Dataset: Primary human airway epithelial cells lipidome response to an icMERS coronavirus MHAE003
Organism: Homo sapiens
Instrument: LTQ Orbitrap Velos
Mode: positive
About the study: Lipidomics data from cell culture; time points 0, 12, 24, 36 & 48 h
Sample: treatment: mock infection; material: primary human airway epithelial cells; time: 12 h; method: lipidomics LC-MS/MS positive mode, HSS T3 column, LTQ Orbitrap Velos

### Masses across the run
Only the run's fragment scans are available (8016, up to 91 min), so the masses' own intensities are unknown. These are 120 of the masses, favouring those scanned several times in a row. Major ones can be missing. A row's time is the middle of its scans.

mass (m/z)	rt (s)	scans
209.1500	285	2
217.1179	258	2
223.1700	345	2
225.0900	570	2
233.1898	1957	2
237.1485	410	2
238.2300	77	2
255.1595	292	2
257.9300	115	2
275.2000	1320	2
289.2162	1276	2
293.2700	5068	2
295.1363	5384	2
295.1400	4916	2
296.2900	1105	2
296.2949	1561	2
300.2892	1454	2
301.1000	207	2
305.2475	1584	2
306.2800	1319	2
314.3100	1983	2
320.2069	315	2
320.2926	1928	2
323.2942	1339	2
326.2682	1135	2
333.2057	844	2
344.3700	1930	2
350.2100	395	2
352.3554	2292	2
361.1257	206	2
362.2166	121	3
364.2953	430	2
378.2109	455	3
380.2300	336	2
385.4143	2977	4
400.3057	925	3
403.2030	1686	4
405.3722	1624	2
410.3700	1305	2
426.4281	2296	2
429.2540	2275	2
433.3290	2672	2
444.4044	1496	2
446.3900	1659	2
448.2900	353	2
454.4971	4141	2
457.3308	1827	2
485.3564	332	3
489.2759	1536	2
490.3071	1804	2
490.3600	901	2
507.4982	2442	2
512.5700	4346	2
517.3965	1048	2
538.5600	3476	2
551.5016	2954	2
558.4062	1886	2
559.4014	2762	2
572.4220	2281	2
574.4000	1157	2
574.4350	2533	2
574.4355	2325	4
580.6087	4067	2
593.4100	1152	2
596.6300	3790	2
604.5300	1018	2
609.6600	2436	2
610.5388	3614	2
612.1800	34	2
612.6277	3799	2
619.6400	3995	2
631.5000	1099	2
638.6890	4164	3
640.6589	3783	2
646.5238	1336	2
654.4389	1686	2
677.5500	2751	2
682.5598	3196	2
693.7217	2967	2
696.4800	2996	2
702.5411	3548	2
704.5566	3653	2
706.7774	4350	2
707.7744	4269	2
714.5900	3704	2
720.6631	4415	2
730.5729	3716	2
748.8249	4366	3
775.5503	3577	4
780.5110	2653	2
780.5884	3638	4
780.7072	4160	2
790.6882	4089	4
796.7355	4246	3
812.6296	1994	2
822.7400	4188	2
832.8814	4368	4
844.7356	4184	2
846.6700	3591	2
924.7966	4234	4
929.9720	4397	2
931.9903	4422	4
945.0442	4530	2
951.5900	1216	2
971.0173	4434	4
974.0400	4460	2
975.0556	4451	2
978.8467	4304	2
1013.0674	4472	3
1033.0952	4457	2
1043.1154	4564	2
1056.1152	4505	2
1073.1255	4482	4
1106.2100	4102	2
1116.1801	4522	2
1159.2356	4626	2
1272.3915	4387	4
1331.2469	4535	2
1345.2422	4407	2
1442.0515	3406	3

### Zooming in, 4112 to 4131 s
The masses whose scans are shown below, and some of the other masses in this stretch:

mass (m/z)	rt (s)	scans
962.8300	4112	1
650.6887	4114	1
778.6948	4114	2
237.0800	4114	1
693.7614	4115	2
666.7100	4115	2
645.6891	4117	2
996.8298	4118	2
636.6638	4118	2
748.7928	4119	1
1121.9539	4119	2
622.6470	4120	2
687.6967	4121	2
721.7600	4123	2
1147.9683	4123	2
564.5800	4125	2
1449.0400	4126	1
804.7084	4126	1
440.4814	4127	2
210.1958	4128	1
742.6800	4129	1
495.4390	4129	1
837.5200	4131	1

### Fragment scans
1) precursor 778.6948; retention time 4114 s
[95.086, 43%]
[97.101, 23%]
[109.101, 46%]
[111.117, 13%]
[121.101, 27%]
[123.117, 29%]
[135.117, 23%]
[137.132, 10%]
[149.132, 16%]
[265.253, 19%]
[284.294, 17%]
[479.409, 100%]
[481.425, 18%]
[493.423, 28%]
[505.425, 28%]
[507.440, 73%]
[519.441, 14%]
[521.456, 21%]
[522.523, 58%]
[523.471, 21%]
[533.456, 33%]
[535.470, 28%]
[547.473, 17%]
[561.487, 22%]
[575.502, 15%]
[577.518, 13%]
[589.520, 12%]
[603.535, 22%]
Tentative composition C48H92NO6+. A better scan would help confirm this.
Peak assignments:
  95.086 = C7H11+
  97.101 = C7H13+
  109.101 = C8H13+
  111.117 = C8H15+
  121.101 = C9H13+
  123.117 = C9H15+
  135.117 = C10H15+
  137.132 = C10H17+
  149.132 = C11H17+
  265.253 = C18H33O+
  284.294 = C18H38NO+
  479.409 = C30H55O4+
  481.425 = C30H57O4+
  493.423 = C31H57O4+
  505.425 = C32H57O4+
  507.440 = C32H59O4+
  519.441 = C33H59O4+
  521.456 = C33H61O4+
  522.523 = C34H68NO2+
  523.471 = C33H63O4+
  533.456 = C34H61O4+
  535.470 = C34H63O4+
  547.473 = C35H63O4+
  561.487 = C36H65O4+
  575.502 = C37H67O4+
  577.518 = C37H69O4+
  589.520 = C38H69O4+ loss of C10H23NO2
  603.535 = C39H71O4+ loss of C9H21NO2

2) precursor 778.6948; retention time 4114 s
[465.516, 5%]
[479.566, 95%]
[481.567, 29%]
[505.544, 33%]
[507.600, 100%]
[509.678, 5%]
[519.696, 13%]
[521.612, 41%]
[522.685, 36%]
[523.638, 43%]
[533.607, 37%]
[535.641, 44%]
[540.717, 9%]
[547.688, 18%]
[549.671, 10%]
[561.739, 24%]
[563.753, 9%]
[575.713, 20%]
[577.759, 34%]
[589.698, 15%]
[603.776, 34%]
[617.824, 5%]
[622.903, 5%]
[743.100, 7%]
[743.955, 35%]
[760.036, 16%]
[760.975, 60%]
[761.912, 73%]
Tentative composition C48H92NO6+. A better scan would help confirm this.

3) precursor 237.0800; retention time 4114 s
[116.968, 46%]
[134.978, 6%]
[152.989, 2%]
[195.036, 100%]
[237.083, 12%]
Likely inorganic or metal-containing ion.

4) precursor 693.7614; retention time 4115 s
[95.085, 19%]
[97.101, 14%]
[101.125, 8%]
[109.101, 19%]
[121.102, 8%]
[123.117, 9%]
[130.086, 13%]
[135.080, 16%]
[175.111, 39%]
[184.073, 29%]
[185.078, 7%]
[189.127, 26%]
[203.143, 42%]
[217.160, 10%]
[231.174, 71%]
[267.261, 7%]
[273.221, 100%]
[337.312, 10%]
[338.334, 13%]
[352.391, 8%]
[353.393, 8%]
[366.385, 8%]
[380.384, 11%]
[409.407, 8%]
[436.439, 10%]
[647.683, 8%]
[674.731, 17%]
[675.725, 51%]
Fragments with one fitting formula: 123.117 C9H15+, 121.102 C9H13+, 109.101 C8H13+, 97.101 C7H13+, 95.085 C7H11+. No formula scored well. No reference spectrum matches.

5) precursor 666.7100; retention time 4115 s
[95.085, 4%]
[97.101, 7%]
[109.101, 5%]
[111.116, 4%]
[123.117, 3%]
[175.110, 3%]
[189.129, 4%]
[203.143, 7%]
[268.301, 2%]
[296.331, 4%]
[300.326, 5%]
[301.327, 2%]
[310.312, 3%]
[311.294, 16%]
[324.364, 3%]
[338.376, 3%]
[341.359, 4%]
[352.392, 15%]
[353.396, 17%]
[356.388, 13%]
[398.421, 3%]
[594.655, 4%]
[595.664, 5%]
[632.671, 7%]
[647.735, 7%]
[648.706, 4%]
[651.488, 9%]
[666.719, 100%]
Fragments with one fitting formula: 123.117 C9H15+, 111.116 C8H15+, 109.101 C8H13+, 97.101 C7H13+, 95.085 C7H11+. No formula scored well. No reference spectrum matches.

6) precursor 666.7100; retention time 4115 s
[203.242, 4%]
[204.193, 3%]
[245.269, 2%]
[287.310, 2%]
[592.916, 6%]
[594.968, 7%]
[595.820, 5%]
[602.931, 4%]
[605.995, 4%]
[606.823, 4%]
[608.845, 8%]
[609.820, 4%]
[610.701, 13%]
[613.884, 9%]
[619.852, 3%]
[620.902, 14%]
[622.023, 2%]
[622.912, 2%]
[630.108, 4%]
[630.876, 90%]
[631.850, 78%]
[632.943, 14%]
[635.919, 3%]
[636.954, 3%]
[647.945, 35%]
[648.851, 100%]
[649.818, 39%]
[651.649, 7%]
Tentative composition C44H92NO2+. A better scan would help confirm this.

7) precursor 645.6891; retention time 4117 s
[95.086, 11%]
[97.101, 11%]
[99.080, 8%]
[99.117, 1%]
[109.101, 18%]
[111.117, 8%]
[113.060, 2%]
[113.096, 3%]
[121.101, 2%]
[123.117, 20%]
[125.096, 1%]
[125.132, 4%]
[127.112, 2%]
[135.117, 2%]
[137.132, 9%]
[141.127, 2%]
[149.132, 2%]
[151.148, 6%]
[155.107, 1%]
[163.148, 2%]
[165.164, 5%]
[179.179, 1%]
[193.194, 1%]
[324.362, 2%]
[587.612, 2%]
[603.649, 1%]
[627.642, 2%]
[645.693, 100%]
Tentative composition C45H89O+.
Peak assignments:
  95.086 = C7H11+
  97.101 = C7H13+
  99.080 = C6H11O+
  99.117 = C7H15+
  109.101 = C8H13+
  111.117 = C8H15+
  113.096 = C7H13O+
  121.101 = C9H13+
  123.117 = C9H15+
  125.096 = C8H13O+
  125.132 = C9H17+
  127.112 = C8H15O+
  135.117 = C10H15+
  137.132 = C10H17+
  141.127 = C9H17O+
  149.132 = C11H17+
  151.148 = C11H19+
  163.148 = C12H19+
  165.164 = C12H21+
  179.179 = C13H23+
  193.194 = C14H25+
  587.612 = C41H79O+ loss of C4H10
  645.693 = C45H89O+ precursor

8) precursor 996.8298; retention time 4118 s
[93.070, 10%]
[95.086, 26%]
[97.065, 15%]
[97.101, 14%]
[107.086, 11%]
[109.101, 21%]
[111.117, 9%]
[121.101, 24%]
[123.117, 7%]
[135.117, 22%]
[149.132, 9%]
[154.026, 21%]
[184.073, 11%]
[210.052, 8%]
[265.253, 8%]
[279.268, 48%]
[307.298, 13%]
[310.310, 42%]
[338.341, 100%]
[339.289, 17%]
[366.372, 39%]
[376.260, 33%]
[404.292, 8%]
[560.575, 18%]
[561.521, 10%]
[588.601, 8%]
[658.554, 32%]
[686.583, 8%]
Ion C59H115NO8P+, likely [M+H]+ of C59H114NO8P; structure open.
Candidates for C59H114NO8P [M+H]+, with the chance of each:
  CCCCCCCCC=CCCCCCCCC(=O)OC(COC=CCCCCCCCCCCCCCCCC)COP(=O)(O)OCCNC(=O)CCCCCCCCCCCCCCCCC: 21%
  not listed: 79%
Peak assignments:
  93.070 = C7H9+
  95.086 = C7H11+
  97.065 = C6H9O+
  97.101 = C7H13+
  107.086 = C8H11+
  109.101 = C8H13+
  111.117 = C8H15+
  121.101 = C9H13+
  123.117 = C9H15+
  135.117 = C10H15+
  149.132 = C11H17+
  154.026 = C3H9NO4P+
  184.073 = C5H15NO4P+
  210.052 = C6H13NO5P+
  265.253 = C18H33O+
  279.268 = C19H35O+
  307.298 = C21H39O+
  310.310 = C20H40NO+
  338.341 = C22H44NO+
  339.289 = C21H39O3+
  366.372 = C24H48NO+
  376.260 = C19H39NO4P+
  560.575 = C38H74NO+
  561.521 = C37H69O3+
  658.554 = C38H77NO5P+
  686.583 = C40H81NO5P+

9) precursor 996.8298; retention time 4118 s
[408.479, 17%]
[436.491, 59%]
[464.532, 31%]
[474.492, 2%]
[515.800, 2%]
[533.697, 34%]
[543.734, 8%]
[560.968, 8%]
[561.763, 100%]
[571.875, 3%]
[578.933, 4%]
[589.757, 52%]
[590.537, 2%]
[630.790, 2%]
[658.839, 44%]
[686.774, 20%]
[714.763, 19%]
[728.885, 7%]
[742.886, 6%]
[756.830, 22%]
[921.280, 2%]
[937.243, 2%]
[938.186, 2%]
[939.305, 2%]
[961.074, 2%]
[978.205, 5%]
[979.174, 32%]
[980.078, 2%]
Tentative composition C59H115NO8P+. A better scan would help confirm this.

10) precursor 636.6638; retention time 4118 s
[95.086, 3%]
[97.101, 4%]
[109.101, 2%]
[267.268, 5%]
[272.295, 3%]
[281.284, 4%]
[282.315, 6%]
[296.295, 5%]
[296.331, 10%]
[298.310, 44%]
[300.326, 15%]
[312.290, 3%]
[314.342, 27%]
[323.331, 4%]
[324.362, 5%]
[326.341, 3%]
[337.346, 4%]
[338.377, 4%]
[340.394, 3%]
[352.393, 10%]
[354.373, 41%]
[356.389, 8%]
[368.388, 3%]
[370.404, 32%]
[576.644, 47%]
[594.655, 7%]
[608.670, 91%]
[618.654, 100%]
Ion C42H86NO2+, likely [M+H]+ of C42H85NO2; structure open.
Peak assignments:
  97.101 = C7H13+
  267.268 = C18H35O+
  282.315 = C19H40N+
  296.295 = C19H38NO+
  296.331 = C20H42N+
  298.310 = C19H40NO+
  300.326 = C19H42NO+
  314.342 = C20H44NO+
  323.331 = C22H43O+
  324.362 = C22H46N+
  337.346 = C23H45O+
  338.377 = C23H48N+
  352.393 = C24H50N+
  354.373 = C23H48NO+
  356.389 = C23H50NO+
  370.404 = C24H52NO+
  576.644 = C40H82N+ loss of C2H4O2
  594.655 = C40H84NO+ loss of C2H2O
  608.670 = C41H86NO+ loss of CO
  618.654 = C42H84NO+ loss of H2O

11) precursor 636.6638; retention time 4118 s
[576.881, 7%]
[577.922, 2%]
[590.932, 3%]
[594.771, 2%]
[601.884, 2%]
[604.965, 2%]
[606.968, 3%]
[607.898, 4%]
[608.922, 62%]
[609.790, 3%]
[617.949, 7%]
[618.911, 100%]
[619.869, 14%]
Composition C42H86NO2+; not identified further. A better scan would help confirm this.

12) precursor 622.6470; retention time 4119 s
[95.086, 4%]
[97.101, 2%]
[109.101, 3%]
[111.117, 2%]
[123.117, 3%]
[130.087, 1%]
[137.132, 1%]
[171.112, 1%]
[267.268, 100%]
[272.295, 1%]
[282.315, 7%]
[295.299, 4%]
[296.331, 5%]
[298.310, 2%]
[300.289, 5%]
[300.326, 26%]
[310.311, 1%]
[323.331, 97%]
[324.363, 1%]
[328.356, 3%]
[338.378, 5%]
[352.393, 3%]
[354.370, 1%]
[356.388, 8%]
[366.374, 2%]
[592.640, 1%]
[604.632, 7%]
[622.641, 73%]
Tentative formulas, best first: C41H84NO2+ 0.79. Assuming C41H84NO2+: assigned product ions: 356.388 C23H50NO+, 338.378 C23H48N+, 323.331 C22H43O+, 300.326 C19H42NO+, 300.289 C18H38NO2+, 296.331 C20H42N+, 295.299 C20H39O+, 282.315 C19H40N+, 267.268 C18H35O+, 95.086 C7H11+. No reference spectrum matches.

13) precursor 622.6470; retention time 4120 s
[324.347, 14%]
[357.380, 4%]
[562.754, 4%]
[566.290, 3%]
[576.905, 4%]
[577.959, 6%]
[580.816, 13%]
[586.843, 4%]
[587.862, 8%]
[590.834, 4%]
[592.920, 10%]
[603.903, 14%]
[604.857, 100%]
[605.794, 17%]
Tentative composition C41H84NO2+. A better scan would help confirm this.

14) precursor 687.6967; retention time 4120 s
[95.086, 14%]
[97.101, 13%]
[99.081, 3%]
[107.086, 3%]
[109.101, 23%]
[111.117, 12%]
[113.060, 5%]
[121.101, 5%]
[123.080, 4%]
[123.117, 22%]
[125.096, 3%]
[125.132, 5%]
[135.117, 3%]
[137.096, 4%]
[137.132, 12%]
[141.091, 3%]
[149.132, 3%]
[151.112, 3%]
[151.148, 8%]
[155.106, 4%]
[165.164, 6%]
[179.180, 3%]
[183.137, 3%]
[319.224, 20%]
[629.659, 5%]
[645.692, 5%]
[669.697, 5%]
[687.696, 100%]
Fragments with one fitting formula: 165.164 C12H21+, 151.148 C11H19+, 149.132 C11H17+, 137.132 C10H17+, 135.117 C10H15+, 125.132 C9H17+, 123.117 C9H15+, 121.101 C9H13+, 111.117 C8H15+, 109.101 C8H13+, 107.086 C8H11+, 97.101 C7H13+, 95.086 C7H11+. No formula scored well. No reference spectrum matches.

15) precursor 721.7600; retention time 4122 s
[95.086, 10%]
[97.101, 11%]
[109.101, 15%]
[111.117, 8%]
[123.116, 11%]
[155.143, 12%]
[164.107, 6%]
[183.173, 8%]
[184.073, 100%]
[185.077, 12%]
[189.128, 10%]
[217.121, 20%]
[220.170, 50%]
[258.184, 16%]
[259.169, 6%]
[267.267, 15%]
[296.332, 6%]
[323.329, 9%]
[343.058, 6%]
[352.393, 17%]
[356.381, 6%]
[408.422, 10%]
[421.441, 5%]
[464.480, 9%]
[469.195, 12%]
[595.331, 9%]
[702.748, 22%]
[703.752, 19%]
Precursor loses H2O to 703.752. Fragments with one fitting formula: 123.116 C9H15+, 111.117 C8H15+, 109.101 C8H13+, 97.101 C7H13+, 95.086 C7H11+. No formula scored well. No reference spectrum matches.

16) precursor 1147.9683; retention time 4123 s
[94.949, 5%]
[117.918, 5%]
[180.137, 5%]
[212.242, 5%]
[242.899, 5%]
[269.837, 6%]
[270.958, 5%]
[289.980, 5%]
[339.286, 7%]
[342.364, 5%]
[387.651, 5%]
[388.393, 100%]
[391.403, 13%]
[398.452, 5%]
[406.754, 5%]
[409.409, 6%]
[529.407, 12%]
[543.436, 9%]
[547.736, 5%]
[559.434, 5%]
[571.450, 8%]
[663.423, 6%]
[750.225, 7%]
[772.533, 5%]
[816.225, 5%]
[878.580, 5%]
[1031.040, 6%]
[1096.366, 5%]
Tentative composition C69H132N2O8P+.
Peak assignments:
  180.137 = C11H18NO+
  388.393 = C27H50N+
  391.403 = C26H51N2+

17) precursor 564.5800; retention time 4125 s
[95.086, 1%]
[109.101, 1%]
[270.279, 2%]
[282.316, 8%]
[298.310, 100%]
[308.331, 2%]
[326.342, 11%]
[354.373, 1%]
Tentative formulas, best first: C36H74N3O+ 0.46. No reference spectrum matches.

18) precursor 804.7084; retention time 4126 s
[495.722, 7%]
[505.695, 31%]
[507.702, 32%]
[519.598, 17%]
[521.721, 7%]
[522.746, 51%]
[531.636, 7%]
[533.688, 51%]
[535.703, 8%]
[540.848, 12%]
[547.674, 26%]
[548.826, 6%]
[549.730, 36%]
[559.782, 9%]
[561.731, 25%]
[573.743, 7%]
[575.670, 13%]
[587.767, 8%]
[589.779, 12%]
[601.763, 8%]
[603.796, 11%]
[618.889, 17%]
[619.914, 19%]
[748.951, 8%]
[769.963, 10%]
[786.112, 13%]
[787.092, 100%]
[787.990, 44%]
Composition C50H94NO6+; not identified further. A better scan would help confirm this.

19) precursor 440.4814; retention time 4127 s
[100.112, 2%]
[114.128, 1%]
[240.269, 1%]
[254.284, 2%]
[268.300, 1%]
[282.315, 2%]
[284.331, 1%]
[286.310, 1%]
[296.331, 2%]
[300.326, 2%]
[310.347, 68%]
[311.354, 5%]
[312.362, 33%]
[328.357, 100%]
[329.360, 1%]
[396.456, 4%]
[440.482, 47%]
Composition C29H62NO+; not identified further.
Peak assignments:
  310.347 = C21H44N+ loss of C8H18O
  312.362 = C21H46N+ loss of C8H16O
  328.357 = C21H46NO+ loss of C8H16
  440.482 = C29H62NO+ precursor

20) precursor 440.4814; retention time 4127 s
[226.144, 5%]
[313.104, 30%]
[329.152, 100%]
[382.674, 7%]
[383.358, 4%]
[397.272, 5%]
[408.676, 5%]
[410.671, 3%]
Tentative composition C29H62NO+.

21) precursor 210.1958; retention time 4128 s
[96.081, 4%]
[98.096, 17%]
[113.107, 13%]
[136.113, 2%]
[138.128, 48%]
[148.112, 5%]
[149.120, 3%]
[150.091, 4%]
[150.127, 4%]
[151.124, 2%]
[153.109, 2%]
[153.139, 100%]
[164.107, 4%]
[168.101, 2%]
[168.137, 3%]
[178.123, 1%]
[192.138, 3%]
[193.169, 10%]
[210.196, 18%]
Ion C12H24N3+, likely [M+H]+ of C12H23N3; structure open.
Peak assignments:
  98.096 = C6H12N+ loss of C6H12N2
  113.107 = C6H13N2+ loss of C6H11N
  138.128 = C9H16N+ loss of C3H8N2
  150.127 = C10H16N+ loss of C2H8N2
  153.139 = C9H17N2+ loss of C3H7N
  193.169 = C12H21N2+ loss of NH3
  210.196 = C12H24N3+ precursor

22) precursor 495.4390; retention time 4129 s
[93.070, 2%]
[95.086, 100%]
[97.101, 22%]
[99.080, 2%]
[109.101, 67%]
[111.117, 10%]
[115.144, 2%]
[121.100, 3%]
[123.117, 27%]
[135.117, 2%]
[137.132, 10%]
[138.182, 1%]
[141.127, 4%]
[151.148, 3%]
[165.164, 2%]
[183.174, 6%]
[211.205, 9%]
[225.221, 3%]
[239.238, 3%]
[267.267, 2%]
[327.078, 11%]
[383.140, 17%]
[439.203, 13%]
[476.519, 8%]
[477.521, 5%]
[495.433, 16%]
Tentative composition C31H59O4+.
Peak assignments:
  95.086 = C7H11+
  97.101 = C7H13+
  109.101 = C8H13+
  111.117 = C8H15+
  123.117 = C9H15+
  137.132 = C10H17+
  141.127 = C9H17O+
  183.174 = C12H23O+
  211.205 = C14H27O+

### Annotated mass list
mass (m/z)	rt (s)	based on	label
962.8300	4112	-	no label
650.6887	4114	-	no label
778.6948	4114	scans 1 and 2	tentatively C48H92NO6+
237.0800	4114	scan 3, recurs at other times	probably an inorganic or metal-containing ion (perhaps background, or a peak's tail)
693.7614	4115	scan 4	no label
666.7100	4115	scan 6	tentatively C44H92NO2+
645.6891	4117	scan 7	tentatively C45H89O+
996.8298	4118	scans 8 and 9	probably C59H114NO8P [M+H]+
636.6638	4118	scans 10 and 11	probably C42H85NO2 [M+H]+
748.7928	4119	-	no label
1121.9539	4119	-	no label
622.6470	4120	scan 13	tentatively C41H84NO2+
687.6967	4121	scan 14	no label
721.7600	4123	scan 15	no label
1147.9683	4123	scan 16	tentatively C69H132N2O8P+
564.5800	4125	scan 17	no label
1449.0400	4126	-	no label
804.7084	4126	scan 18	probably C50H94NO6+
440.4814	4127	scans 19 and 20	C29H62NO+
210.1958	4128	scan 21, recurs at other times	probably C12H23N3 [M+H]+ (perhaps background, or a peak's tail)
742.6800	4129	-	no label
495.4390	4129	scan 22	tentatively C31H59O4+
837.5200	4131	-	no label